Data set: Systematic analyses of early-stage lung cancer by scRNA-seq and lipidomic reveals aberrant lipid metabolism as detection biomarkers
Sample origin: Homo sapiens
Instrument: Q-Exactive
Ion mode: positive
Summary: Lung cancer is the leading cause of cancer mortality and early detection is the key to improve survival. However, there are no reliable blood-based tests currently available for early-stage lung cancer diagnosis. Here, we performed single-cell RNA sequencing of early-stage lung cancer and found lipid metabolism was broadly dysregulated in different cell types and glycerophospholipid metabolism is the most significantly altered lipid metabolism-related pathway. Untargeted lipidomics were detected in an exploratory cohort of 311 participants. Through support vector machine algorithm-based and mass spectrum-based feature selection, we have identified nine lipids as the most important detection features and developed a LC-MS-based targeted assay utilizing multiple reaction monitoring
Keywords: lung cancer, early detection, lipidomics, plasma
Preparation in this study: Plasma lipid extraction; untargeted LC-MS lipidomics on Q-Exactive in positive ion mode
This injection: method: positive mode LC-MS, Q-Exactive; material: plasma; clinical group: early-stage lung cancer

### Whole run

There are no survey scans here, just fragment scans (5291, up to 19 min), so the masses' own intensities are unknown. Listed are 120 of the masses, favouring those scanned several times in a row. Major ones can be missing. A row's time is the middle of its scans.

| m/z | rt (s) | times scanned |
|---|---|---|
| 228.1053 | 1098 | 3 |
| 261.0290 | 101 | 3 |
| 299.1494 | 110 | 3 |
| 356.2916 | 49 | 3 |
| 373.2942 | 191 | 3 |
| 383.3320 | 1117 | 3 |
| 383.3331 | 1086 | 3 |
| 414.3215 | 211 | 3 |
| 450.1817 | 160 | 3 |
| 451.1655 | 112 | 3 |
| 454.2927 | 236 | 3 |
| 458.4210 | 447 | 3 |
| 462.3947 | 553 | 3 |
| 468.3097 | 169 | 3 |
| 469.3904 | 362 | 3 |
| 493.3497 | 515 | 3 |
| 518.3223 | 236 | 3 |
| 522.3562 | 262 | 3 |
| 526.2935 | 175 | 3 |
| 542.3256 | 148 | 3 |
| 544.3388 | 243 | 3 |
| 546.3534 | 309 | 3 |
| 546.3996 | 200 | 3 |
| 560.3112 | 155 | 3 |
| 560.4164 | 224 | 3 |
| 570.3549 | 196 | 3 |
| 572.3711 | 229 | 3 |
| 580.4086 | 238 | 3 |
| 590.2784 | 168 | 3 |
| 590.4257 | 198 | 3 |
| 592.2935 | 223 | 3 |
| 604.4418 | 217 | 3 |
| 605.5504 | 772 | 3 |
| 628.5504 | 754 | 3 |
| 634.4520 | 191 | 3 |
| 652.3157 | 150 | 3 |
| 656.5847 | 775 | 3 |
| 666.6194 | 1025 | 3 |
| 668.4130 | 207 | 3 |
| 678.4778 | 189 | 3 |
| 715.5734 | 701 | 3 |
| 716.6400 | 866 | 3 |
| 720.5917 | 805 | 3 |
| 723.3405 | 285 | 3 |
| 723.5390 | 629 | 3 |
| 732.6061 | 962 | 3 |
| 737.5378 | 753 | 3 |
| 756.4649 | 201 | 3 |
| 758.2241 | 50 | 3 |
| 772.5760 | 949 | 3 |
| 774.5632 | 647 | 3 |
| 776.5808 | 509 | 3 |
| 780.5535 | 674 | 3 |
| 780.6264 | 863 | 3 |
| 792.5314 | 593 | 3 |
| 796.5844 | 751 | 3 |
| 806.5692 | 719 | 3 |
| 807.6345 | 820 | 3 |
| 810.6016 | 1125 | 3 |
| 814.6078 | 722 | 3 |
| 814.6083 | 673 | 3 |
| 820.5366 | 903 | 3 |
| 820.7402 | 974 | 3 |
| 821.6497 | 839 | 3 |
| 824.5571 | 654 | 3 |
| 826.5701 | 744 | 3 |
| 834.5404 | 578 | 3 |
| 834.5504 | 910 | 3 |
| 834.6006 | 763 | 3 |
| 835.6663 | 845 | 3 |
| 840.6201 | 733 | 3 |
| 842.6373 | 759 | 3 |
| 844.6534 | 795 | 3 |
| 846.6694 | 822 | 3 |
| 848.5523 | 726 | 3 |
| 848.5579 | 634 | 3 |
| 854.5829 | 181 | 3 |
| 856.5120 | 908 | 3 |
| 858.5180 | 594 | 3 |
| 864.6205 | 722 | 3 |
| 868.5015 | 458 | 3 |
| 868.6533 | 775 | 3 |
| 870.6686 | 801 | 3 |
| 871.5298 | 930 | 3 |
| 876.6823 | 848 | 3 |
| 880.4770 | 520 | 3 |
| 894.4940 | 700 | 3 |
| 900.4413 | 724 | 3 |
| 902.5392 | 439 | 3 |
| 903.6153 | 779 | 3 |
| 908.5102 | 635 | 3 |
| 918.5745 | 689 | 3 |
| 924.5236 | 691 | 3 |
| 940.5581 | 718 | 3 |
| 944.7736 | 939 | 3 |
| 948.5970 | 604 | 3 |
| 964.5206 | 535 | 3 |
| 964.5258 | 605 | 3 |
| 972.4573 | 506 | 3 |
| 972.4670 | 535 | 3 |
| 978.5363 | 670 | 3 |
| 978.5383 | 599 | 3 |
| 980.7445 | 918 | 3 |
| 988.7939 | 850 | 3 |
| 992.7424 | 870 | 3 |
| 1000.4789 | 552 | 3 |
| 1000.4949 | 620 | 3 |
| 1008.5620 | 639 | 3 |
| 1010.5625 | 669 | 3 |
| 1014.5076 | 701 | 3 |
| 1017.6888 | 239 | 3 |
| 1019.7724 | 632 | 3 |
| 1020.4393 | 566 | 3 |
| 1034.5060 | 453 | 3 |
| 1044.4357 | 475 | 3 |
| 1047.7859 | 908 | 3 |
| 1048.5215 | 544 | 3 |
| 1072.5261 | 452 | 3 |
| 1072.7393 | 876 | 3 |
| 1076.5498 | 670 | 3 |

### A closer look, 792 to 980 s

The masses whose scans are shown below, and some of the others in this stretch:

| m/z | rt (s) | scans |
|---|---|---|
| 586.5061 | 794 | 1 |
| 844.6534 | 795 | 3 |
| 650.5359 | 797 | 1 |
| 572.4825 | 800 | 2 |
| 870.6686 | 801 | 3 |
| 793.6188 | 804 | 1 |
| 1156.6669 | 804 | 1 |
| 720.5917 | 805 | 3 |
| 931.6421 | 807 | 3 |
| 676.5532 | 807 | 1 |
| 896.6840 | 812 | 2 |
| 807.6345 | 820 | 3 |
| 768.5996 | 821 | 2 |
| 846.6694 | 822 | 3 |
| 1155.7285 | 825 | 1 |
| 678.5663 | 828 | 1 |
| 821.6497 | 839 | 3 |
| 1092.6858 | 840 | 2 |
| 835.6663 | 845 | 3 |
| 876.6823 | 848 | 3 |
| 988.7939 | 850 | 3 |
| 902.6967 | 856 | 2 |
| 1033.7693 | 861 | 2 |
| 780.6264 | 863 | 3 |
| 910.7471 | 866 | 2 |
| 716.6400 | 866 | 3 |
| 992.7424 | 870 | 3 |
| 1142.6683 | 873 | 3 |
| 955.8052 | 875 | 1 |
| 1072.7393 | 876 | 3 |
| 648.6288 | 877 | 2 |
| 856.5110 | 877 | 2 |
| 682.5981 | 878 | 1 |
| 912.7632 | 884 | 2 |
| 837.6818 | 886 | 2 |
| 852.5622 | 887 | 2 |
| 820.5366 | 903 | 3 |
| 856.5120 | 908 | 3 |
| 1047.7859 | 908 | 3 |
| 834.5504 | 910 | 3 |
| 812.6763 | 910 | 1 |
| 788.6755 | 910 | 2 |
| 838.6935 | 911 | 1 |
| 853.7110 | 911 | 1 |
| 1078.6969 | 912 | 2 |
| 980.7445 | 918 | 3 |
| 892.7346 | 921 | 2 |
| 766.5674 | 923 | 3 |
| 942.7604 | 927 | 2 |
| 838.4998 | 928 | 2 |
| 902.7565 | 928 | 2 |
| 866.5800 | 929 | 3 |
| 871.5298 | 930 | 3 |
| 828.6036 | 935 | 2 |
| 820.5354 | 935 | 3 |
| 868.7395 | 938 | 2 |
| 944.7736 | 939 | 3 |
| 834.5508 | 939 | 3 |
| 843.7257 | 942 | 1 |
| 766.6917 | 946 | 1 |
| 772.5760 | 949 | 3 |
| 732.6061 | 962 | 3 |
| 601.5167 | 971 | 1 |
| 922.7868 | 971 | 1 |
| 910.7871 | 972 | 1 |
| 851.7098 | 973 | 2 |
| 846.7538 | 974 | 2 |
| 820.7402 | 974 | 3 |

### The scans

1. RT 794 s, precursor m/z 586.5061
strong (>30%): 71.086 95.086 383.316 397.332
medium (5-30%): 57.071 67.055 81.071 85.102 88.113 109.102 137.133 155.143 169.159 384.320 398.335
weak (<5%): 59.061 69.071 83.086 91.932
Lipid: TG 31:0 (C34H64O6, [M+NH4]+). Only the total of carbons and double bonds is known.
Annotated peaks: m/z 57.071 C4H9+ | m/z 67.055 C5H7+ | m/z 71.086 C5H11+ | m/z 81.071 C6H9+ | m/z 85.102 C6H13+ | m/z 88.113 C5H14N+ | m/z 95.086 C7H11+ | m/z 109.102 C8H13+ | m/z 137.133 C10H17+ | m/z 155.143 C10H19O+ | m/z 169.159 C11H21O+ | m/z 383.316 C23H43O4+ | m/z 397.332 C24H45O4+

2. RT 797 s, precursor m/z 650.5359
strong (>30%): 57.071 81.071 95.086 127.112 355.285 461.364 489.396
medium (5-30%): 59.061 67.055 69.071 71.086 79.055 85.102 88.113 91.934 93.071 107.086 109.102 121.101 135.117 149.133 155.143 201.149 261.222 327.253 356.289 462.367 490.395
The ion is C39H72NO6+. Confidence 0.99. Likely class: Glycerolipids.
Annotated peaks: m/z 57.071 C4H9+ | m/z 67.055 C5H7+ | m/z 69.071 C5H9+ | m/z 71.086 C5H11+ | m/z 79.055 C6H7+ | m/z 81.071 C6H9+ | m/z 85.102 C6H13+ | m/z 93.071 C7H9+ | m/z 95.086 C7H11+ | m/z 107.086 C8H11+ | m/z 109.102 C8H13+ | m/z 121.101 C9H13+ | m/z 127.112 C8H15O+ | m/z 135.117 C10H15+ | m/z 149.133 C11H17+ | m/z 155.143 C10H19O+ | m/z 201.149 C11H21O3+ | m/z 261.222 C18H29O+ | m/z 327.253 C19H35O4+ | m/z 355.285 C21H39O4+ | m/z 461.364 C29H49O4+ | m/z 489.396 C31H53O4+ | m/z 490.395 C30H52NO4+

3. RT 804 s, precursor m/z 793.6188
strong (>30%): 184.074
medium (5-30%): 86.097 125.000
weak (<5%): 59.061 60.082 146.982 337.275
The ion is C44H87N2NaO6P+. Another ion of the same compound would help confirm this. Confidence 0.95.
Annotated peaks: m/z 86.097 C5H12N+

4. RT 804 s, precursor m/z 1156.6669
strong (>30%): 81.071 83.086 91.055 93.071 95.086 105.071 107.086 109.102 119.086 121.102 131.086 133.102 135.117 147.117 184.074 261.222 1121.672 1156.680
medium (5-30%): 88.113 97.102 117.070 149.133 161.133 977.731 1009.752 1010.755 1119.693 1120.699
Precursor loses HCl to 1120.699. By mass alone: 161.133 C12H17+, 149.133 C11H17+, 147.117 C11H15+, 135.117 C10H15+, 133.102 C10H13+, 131.086 C10H11+, 121.102 C9H13+, 119.086 C9H11+, 117.070 C9H9+, 109.102 C8H13+, 107.086 C8H11+, 105.071 C8H9+, 97.102 C7H13+, 95.086 C7H11+, 93.071 C7H9+, 91.055 C7H7+, 88.113 C5H14N+, 83.086 C6H11+, 81.071 C6H9+.

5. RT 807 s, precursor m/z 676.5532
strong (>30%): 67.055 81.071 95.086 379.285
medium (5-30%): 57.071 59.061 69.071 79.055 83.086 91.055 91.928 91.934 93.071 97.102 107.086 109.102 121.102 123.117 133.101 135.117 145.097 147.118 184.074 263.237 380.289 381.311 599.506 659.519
Best ion formula, uncertain: C41H74NO6+.
Annotated peaks: m/z 57.071 C4H9+ | m/z 67.055 C5H7+ | m/z 69.071 C5H9+ | m/z 79.055 C6H7+ | m/z 81.071 C6H9+ | m/z 83.086 C6H11+ | m/z 91.055 C7H7+ | m/z 93.071 C7H9+ | m/z 95.086 C7H11+ | m/z 97.102 C7H13+ | m/z 107.086 C8H11+ | m/z 109.102 C8H13+ | m/z 121.102 C9H13+ | m/z 123.117 C9H15+ | m/z 133.101 C10H13+ | m/z 135.117 C10H15+ | m/z 147.118 C11H15+ | m/z 263.237 C18H31O+ | m/z 379.285 C23H39O4+ | m/z 599.506 C39H67O4+ (C2H7NO2 lost)

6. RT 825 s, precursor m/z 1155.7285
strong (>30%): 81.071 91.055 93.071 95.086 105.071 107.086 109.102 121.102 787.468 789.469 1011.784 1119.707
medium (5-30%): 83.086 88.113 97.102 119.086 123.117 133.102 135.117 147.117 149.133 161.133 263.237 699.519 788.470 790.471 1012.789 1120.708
By mass alone: 161.133 C12H17+, 149.133 C11H17+, 147.117 C11H15+, 135.117 C10H15+, 133.102 C10H13+, 123.117 C9H15+, 121.102 C9H13+, 119.086 C9H11+, 109.102 C8H13+, 107.086 C8H11+, 105.071 C8H9+, 97.102 C7H13+, 95.086 C7H11+, 93.071 C7H9+, 91.055 C7H7+, 88.113 C5H14N+, 83.086 C6H11+, 81.071 C6H9+.

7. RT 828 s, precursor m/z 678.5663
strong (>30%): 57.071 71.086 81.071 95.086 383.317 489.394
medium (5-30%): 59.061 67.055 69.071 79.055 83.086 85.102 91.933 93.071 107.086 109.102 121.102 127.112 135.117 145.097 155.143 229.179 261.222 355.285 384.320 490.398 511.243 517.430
[M+NH4]+ of TG 38:3, C41H72O6 (rule-based lipid annotation). Sum composition; the individual chains are not resolved.
Annotated peaks: m/z 57.071 C4H9+ | m/z 67.055 C5H7+ | m/z 69.071 C5H9+ | m/z 71.086 C5H11+ | m/z 79.055 C6H7+ | m/z 81.071 C6H9+ | m/z 83.086 C6H11+ | m/z 85.102 C6H13+ | m/z 93.071 C7H9+ | m/z 95.086 C7H11+ | m/z 107.086 C8H11+ | m/z 109.102 C8H13+ | m/z 121.102 C9H13+ | m/z 127.112 C8H15O+ | m/z 135.117 C10H15+ | m/z 155.143 C10H19O+ | m/z 261.222 C18H29O+ | m/z 355.285 C21H39O4+ | m/z 383.317 C23H43O4+ | m/z 489.394 C31H53O4+ | m/z 517.430 C33H57O4+

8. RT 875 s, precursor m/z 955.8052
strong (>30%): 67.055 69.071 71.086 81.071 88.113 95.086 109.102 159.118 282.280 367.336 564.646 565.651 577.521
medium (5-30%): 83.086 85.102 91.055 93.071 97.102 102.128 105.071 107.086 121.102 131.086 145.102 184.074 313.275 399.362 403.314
The ion is C59H107N2O7+. Another ion of the same compound would help confirm this. Confidence 0.94.
Annotated peaks: m/z 67.055 C5H7+ | m/z 69.071 C5H9+ | m/z 71.086 C5H11+ | m/z 81.071 C6H9+ | m/z 83.086 C6H11+ | m/z 85.102 C6H13+ | m/z 88.113 C5H14N+ | m/z 91.055 C7H7+ | m/z 93.071 C7H9+ | m/z 95.086 C7H11+ | m/z 97.102 C7H13+ | m/z 102.128 C6H16N+ | m/z 105.071 C8H9+ | m/z 107.086 C8H11+ | m/z 109.102 C8H13+ | m/z 121.102 C9H13+ | m/z 131.086 C10H11+ | m/z 145.102 C11H13+ | m/z 159.118 C12H15+ | m/z 282.280 C18H36NO+ | m/z 313.275 C19H37O3+ | m/z 403.314 C28H39N2+ | m/z 564.646 C39H82N+

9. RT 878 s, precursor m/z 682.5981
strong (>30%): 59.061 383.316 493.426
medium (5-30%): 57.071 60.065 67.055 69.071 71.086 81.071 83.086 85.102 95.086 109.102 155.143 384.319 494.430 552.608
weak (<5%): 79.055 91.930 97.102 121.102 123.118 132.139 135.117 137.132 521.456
Level 3: TG 38:1 | C41H76O6 | [M+NH4]+. Sum composition; the individual chains are not resolved.
Annotated peaks: m/z 57.071 C4H9+ | m/z 67.055 C5H7+ | m/z 69.071 C5H9+ | m/z 71.086 C5H11+ | m/z 81.071 C6H9+ | m/z 83.086 C6H11+ | m/z 85.102 C6H13+ | m/z 95.086 C7H11+ | m/z 97.102 C7H13+ | m/z 109.102 C8H13+ | m/z 137.132 C10H17+ | m/z 155.143 C10H19O+ | m/z 383.316 C23H43O4+ | m/z 493.426 C31H57O4+ | m/z 552.608 C37H78NO+

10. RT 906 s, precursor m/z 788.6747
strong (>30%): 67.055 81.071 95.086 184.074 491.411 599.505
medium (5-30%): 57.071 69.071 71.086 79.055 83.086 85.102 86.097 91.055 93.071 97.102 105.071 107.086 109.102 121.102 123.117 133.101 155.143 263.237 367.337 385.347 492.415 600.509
Level 3: TG 46:4 | C49H86O6 | [M+NH4]+.
Annotated peaks: m/z 57.071 C4H9+ | m/z 67.055 C5H7+ | m/z 69.071 C5H9+ | m/z 71.086 C5H11+ | m/z 79.055 C6H7+ | m/z 81.071 C6H9+ | m/z 83.086 C6H11+ | m/z 85.102 C6H13+ | m/z 91.055 C7H7+ | m/z 93.071 C7H9+ | m/z 95.086 C7H11+ | m/z 97.102 C7H13+ | m/z 105.071 C8H9+ | m/z 107.086 C8H11+ | m/z 109.102 C8H13+ | m/z 121.102 C9H13+ | m/z 123.117 C9H15+ | m/z 133.101 C10H13+ | m/z 155.143 C10H19O+ | m/z 263.237 C18H31O+ | m/z 367.337 C27H43+ | m/z 385.347 C27H45O+ | m/z 491.411 C31H55O4+ | m/z 599.505 C39H67O4+

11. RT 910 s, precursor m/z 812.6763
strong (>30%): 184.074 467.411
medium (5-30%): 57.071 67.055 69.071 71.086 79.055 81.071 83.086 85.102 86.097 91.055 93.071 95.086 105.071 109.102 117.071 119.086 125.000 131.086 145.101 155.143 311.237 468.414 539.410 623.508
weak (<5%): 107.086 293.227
The ion is best explained as C51H90NO6+.
Annotated peaks: m/z 57.071 C4H9+ | m/z 67.055 C5H7+ | m/z 69.071 C5H9+ | m/z 71.086 C5H11+ | m/z 79.055 C6H7+ | m/z 81.071 C6H9+ | m/z 83.086 C6H11+ | m/z 85.102 C6H13+ | m/z 86.097 C5H12N+ | m/z 91.055 C7H7+ | m/z 93.071 C7H9+ | m/z 95.086 C7H11+ | m/z 105.071 C8H9+ | m/z 107.086 C8H11+ | m/z 109.102 C8H13+ | m/z 117.071 C9H9+ | m/z 119.086 C9H11+ | m/z 131.086 C10H11+ | m/z 145.101 C11H13+ | m/z 155.143 C10H19O+ | m/z 293.227 C22H29+ | m/z 311.237 C22H31O+ | m/z 467.411 C29H55O4+ | m/z 539.410 C35H55O4+ | m/z 623.508 C41H67O4+

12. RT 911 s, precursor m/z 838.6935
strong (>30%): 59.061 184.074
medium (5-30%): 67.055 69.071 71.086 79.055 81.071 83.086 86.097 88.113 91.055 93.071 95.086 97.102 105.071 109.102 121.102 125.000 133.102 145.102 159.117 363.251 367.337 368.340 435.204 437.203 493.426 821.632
Formula only (level 4): ion C53H92NO6+; adduct uncertain.
Annotated peaks: m/z 67.055 C5H7+ | m/z 69.071 C5H9+ | m/z 71.086 C5H11+ | m/z 79.055 C6H7+ | m/z 81.071 C6H9+ | m/z 83.086 C6H11+ | m/z 86.097 C5H12N+ | m/z 88.113 C5H14N+ | m/z 91.055 C7H7+ | m/z 93.071 C7H9+ | m/z 95.086 C7H11+ | m/z 97.102 C7H13+ | m/z 105.071 C8H9+ | m/z 109.102 C8H13+ | m/z 121.102 C9H13+ | m/z 133.102 C10H13+ | m/z 145.102 C11H13+ | m/z 159.117 C12H15+ | m/z 367.337 C27H43+ | m/z 493.426 C31H57O4+

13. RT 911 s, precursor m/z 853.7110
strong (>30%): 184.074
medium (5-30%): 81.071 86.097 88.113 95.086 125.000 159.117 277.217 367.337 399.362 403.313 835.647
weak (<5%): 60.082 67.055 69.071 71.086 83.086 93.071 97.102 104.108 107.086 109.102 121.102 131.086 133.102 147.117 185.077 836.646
Precursor ion composition C50H98N2O6P+; no structure assigned.
Annotated peaks: m/z 60.082 C3H10N+ | m/z 67.055 C5H7+ | m/z 69.071 C5H9+ | m/z 81.071 C6H9+ | m/z 83.086 C6H11+ | m/z 86.097 C5H12N+ | m/z 88.113 C5H14N+ | m/z 93.071 C7H9+ | m/z 95.086 C7H11+ | m/z 104.108 C5H14NO+ | m/z 109.102 C8H13+ | m/z 121.102 C9H13+ | m/z 125.000 C2H6O4P+ | m/z 133.102 C10H13+ | m/z 159.117 C12H15+ | m/z 277.217 C18H29O2+ | m/z 367.337 C27H43+

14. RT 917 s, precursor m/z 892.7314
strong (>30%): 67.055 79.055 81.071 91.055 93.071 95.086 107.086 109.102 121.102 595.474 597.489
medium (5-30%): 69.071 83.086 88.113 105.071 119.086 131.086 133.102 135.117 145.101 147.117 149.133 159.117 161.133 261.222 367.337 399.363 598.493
C57H98NO6+; most likely C57H94O6 as [M+NH4]+. No structure assigned. Confidence 0.97. Likely class: Glycerolipids.
Annotated peaks: m/z 67.055 C5H7+ | m/z 69.071 C5H9+ | m/z 79.055 C6H7+ | m/z 81.071 C6H9+ | m/z 83.086 C6H11+ | m/z 91.055 C7H7+ | m/z 93.071 C7H9+ | m/z 95.086 C7H11+ | m/z 105.071 C8H9+ | m/z 107.086 C8H11+ | m/z 109.102 C8H13+ | m/z 119.086 C9H11+ | m/z 121.102 C9H13+ | m/z 131.086 C10H11+ | m/z 133.102 C10H13+ | m/z 135.117 C10H15+ | m/z 145.101 C11H13+ | m/z 147.117 C11H15+ | m/z 149.133 C11H17+ | m/z 159.117 C12H15+ | m/z 161.133 C12H17+ | m/z 261.222 C18H29O+ | m/z 367.337 C27H43+ | m/z 399.363 C28H47O+ | m/z 595.474 C39H63O4+ | m/z 597.489 C39H65O4+

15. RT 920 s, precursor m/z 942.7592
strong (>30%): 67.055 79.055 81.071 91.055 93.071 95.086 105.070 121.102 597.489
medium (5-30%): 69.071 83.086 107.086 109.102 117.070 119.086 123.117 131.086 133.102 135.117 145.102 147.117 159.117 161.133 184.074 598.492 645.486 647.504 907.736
triacylglycerol; TG 58:11; C61H96O6; [M+NH4]+.
Annotated peaks: m/z 67.055 C5H7+ | m/z 69.071 C5H9+ | m/z 79.055 C6H7+ | m/z 81.071 C6H9+ | m/z 83.086 C6H11+ | m/z 91.055 C7H7+ | m/z 93.071 C7H9+ | m/z 95.086 C7H11+ | m/z 105.070 C8H9+ | m/z 107.086 C8H11+ | m/z 109.102 C8H13+ | m/z 117.070 C9H9+ | m/z 119.086 C9H11+ | m/z 121.102 C9H13+ | m/z 123.117 C9H15+ | m/z 131.086 C10H11+ | m/z 133.102 C10H13+ | m/z 135.117 C10H15+ | m/z 145.102 C11H13+ | m/z 147.117 C11H15+ | m/z 159.117 C12H15+ | m/z 161.133 C12H17+ | m/z 597.489 C39H65O4+ | m/z 647.504 C43H67O4+

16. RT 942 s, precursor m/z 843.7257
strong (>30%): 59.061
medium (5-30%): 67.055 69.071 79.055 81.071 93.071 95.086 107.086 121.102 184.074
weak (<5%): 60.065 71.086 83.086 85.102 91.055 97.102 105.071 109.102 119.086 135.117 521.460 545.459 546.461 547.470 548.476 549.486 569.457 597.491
Best ion formula, uncertain: C53H96NO6+. The selected precursor is its M+1 isotope peak.

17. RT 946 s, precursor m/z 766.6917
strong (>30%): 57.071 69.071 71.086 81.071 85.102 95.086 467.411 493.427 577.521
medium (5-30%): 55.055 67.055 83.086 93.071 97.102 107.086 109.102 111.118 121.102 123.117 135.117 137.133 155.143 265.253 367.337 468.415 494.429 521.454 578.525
Lipid: TG 44:1 (C47H88O6, [M+NH4]+).
Annotated peaks: m/z 55.055 C4H7+ | m/z 57.071 C4H9+ | m/z 67.055 C5H7+ | m/z 69.071 C5H9+ | m/z 71.086 C5H11+ | m/z 81.071 C6H9+ | m/z 83.086 C6H11+ | m/z 85.102 C6H13+ | m/z 93.071 C7H9+ | m/z 95.086 C7H11+ | m/z 97.102 C7H13+ | m/z 107.086 C8H11+ | m/z 109.102 C8H13+ | m/z 111.118 C8H15+ | m/z 121.102 C9H13+ | m/z 123.117 C9H15+ | m/z 135.117 C10H15+ | m/z 137.133 C10H17+ | m/z 155.143 C10H19O+ | m/z 265.253 C18H33O+ | m/z 367.337 C27H43+ | m/z 467.411 C29H55O4+ | m/z 493.427 C31H57O4+ | m/z 577.521 C37H69O4+

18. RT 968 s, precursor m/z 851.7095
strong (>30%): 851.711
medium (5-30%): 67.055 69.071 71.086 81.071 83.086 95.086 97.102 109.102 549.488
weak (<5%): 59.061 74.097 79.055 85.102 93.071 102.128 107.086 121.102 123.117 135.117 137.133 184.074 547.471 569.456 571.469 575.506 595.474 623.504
C53H96NaO6+; most likely C53H96O6 as [M+Na]+. No structure assigned. Confidence 0.93. Likely class: Glycerolipids.
Annotated peaks: m/z 67.055 C5H7+ | m/z 69.071 C5H9+ | m/z 71.086 C5H11+ | m/z 79.055 C6H7+ | m/z 81.071 C6H9+ | m/z 83.086 C6H11+ | m/z 85.102 C6H13+ | m/z 93.071 C7H9+ | m/z 95.086 C7H11+ | m/z 97.102 C7H13+ | m/z 107.086 C8H11+ | m/z 109.102 C8H13+ | m/z 121.102 C9H13+ | m/z 123.117 C9H15+ | m/z 135.117 C10H15+ | m/z 137.133 C10H17+ | m/z 547.471 C33H64NaO4+ | m/z 571.469 C35H64NaO4+ | m/z 595.474 C37H64NaO4+ | m/z 623.504 C39H68NaO4+ | m/z 851.711 precursor

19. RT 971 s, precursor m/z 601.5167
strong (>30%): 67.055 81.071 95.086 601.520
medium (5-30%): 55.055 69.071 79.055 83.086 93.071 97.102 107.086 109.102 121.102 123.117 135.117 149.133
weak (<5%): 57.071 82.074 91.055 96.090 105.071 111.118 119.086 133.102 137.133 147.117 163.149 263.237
C39H69O4+; most likely C39H70O5 as [M+H-H2O]+. No structure assigned. Confidence 0.91. Likely class: Glycerolipids.
Annotated peaks: m/z 55.055 C4H7+ | m/z 57.071 C4H9+ | m/z 67.055 C5H7+ | m/z 69.071 C5H9+ | m/z 79.055 C6H7+ | m/z 81.071 C6H9+ | m/z 83.086 C6H11+ | m/z 91.055 C7H7+ | m/z 93.071 C7H9+ | m/z 95.086 C7H11+ | m/z 97.102 C7H13+ | m/z 105.071 C8H9+ | m/z 107.086 C8H11+ | m/z 109.102 C8H13+ | m/z 111.118 C8H15+ | m/z 119.086 C9H11+ | m/z 121.102 C9H13+ | m/z 123.117 C9H15+ | m/z 133.102 C10H13+ | m/z 135.117 C10H15+ | m/z 137.133 C10H17+ | m/z 147.117 C11H15+ | m/z 149.133 C11H17+ | m/z 163.149 C12H19+ | m/z 601.520 precursor

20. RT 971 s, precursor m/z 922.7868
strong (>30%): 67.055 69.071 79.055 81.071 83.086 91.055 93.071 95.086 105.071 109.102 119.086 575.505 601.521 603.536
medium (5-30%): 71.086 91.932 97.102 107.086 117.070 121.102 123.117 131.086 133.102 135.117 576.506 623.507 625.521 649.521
The ion is C59H104NO6+. Confidence 1.00. Likely class: Glycerolipids.
Annotated peaks: m/z 67.055 C5H7+ | m/z 69.071 C5H9+ | m/z 71.086 C5H11+ | m/z 79.055 C6H7+ | m/z 81.071 C6H9+ | m/z 83.086 C6H11+ | m/z 91.055 C7H7+ | m/z 93.071 C7H9+ | m/z 95.086 C7H11+ | m/z 97.102 C7H13+ | m/z 105.071 C8H9+ | m/z 107.086 C8H11+ | m/z 109.102 C8H13+ | m/z 117.070 C9H9+ | m/z 119.086 C9H11+ | m/z 121.102 C9H13+ | m/z 123.117 C9H15+ | m/z 131.086 C10H11+ | m/z 133.102 C10H13+ | m/z 135.117 C10H15+ | m/z 575.505 C37H67O4+ | m/z 601.521 C39H69O4+ | m/z 603.536 C39H71O4+ | m/z 623.507 C41H67O4+ | m/z 625.521 C41H69O4+ | m/z 649.521 C43H69O4+

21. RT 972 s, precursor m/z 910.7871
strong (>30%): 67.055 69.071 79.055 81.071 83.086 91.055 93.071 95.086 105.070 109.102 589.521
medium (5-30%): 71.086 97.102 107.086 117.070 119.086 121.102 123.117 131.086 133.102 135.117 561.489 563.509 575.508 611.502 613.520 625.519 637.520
triacylglycerol; TG 55:6; C58H100O6; [M+NH4]+.
Annotated peaks: m/z 67.055 C5H7+ | m/z 69.071 C5H9+ | m/z 71.086 C5H11+ | m/z 79.055 C6H7+ | m/z 81.071 C6H9+ | m/z 83.086 C6H11+ | m/z 91.055 C7H7+ | m/z 93.071 C7H9+ | m/z 95.086 C7H11+ | m/z 97.102 C7H13+ | m/z 105.070 C8H9+ | m/z 107.086 C8H11+ | m/z 109.102 C8H13+ | m/z 117.070 C9H9+ | m/z 119.086 C9H11+ | m/z 121.102 C9H13+ | m/z 123.117 C9H15+ | m/z 131.086 C10H11+ | m/z 133.102 C10H13+ | m/z 135.117 C10H15+ | m/z 561.489 C36H65O4+ | m/z 563.509 C36H67O4+ | m/z 575.508 C37H67O4+ | m/z 589.521 C38H69O4+ | m/z 613.520 C40H69O4+ | m/z 625.519 C41H69O4+ | m/z 637.520 C42H69O4+

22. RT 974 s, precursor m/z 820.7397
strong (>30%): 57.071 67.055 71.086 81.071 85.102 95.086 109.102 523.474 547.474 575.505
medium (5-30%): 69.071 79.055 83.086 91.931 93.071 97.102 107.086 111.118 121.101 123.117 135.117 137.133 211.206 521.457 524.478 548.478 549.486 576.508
[M+NH4]+ of TG 48:2, C51H94O6 (rule-based lipid annotation).
Annotated peaks: m/z 57.071 C4H9+ | m/z 67.055 C5H7+ | m/z 69.071 C5H9+ | m/z 71.086 C5H11+ | m/z 79.055 C6H7+ | m/z 81.071 C6H9+ | m/z 83.086 C6H11+ | m/z 85.102 C6H13+ | m/z 93.071 C7H9+ | m/z 95.086 C7H11+ | m/z 97.102 C7H13+ | m/z 107.086 C8H11+ | m/z 109.102 C8H13+ | m/z 111.118 C8H15+ | m/z 121.101 C9H13+ | m/z 123.117 C9H15+ | m/z 135.117 C10H15+ | m/z 137.133 C10H17+ | m/z 211.206 C14H27O+ | m/z 521.457 C33H61O4+ | m/z 523.474 C33H63O4+ | m/z 547.474 C35H63O4+ | m/z 575.505 C37H67O4+

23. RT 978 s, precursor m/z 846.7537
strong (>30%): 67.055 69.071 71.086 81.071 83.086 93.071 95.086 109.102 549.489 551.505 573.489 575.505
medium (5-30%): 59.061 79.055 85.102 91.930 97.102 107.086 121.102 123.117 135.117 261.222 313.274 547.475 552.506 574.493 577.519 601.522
Comes out with scan 18, and together they fit one molecule, C53H96O6, as [M+Na]+ there and [M+NH4]+ here. Level 3: TG 50:3 | C53H96O6 | [M+NH4]+. Sum composition; the individual chains are not resolved.
Annotated peaks: m/z 67.055 C5H7+ | m/z 69.071 C5H9+ | m/z 71.086 C5H11+ | m/z 79.055 C6H7+ | m/z 81.071 C6H9+ | m/z 83.086 C6H11+ | m/z 85.102 C6H13+ | m/z 93.071 C7H9+ | m/z 95.086 C7H11+ | m/z 97.102 C7H13+ | m/z 107.086 C8H11+ | m/z 109.102 C8H13+ | m/z 121.102 C9H13+ | m/z 123.117 C9H15+ | m/z 135.117 C10H15+ | m/z 261.222 C18H29O+ | m/z 313.274 C19H37O3+ | m/z 547.475 C35H63O4+ | m/z 549.489 C35H65O4+ | m/z 551.505 C35H67O4+ | m/z 573.489 C37H65O4+ | m/z 575.505 C37H67O4+ | m/z 577.519 C37H69O4+ | m/z 601.522 C39H69O4+

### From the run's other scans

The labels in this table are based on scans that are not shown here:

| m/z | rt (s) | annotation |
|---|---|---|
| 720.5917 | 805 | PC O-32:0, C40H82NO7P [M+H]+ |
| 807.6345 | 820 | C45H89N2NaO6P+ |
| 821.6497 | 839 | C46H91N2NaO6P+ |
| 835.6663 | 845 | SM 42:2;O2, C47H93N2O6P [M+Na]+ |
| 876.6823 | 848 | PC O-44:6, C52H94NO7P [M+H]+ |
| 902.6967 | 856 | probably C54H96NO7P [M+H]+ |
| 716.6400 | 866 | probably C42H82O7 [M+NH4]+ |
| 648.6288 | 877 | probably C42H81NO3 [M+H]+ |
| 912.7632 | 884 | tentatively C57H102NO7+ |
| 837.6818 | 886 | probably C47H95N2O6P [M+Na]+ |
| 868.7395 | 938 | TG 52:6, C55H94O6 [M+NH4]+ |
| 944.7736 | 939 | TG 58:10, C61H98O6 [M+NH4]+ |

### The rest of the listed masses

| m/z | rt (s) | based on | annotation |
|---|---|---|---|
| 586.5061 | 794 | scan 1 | TG 31:0, C34H64O6 [M+NH4]+ |
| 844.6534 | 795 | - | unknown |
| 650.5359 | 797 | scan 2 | C39H72NO6+ |
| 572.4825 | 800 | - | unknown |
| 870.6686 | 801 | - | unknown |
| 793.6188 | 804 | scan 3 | probably C44H87N2NaO6P+ |
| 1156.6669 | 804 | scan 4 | unknown |
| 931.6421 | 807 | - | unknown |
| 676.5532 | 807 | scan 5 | tentatively C41H74NO6+ |
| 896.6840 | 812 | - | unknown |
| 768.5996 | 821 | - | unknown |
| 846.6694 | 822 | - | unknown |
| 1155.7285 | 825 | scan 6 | unknown |
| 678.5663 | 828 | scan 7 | TG 38:3, C41H72O6 [M+NH4]+ |
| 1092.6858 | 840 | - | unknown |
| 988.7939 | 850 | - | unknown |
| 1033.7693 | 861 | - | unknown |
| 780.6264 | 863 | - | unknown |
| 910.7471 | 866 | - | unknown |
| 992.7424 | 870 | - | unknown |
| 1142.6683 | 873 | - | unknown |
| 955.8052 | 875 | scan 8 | probably C59H107N2O7+ |
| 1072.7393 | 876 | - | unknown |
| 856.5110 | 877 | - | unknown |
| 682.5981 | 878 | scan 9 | TG 38:1, C41H76O6 [M+NH4]+ |
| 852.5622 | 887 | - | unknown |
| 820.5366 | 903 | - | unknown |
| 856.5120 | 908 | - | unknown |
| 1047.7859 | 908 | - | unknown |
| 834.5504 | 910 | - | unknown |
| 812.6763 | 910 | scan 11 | C51H90NO6+ |
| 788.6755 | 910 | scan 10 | TG 46:4, C49H86O6 [M+NH4]+ |
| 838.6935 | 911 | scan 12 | C53H92NO6+ |
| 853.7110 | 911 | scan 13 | C50H98N2O6P+ |
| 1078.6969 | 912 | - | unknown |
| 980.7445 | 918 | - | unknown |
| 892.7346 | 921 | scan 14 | probably C57H94O6 [M+NH4]+ |
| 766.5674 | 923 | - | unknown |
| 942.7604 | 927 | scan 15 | TG 58:11, C61H96O6 [M+NH4]+ |
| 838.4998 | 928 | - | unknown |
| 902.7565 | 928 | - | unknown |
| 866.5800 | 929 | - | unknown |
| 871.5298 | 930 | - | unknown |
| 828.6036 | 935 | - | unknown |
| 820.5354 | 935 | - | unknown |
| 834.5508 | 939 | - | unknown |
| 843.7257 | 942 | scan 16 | perhaps an isotope peak of C53H96NO6+ |
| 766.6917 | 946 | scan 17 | TG 44:1, C47H88O6 [M+NH4]+ |
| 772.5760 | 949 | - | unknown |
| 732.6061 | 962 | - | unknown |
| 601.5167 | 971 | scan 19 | probably C39H70O5 [M+H-H2O]+ |
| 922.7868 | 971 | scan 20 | C59H104NO6+ |
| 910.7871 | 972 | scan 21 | TG 55:6, C58H100O6 [M+NH4]+ |
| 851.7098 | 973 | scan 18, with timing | probably [M+Na]+ of the molecule that gives 846.7538 (TG 50:3) |
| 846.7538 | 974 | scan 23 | TG 50:3, C53H96O6 [M+NH4]+ |
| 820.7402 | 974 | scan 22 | TG 48:2, C51H94O6 [M+NH4]+ |

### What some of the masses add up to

- At 974 s, 2 masses probably come from one molecule, TG 50:3 (C53H96O6): 846.7538 [M+NH4]+ and 851.7098 [M+Na]+.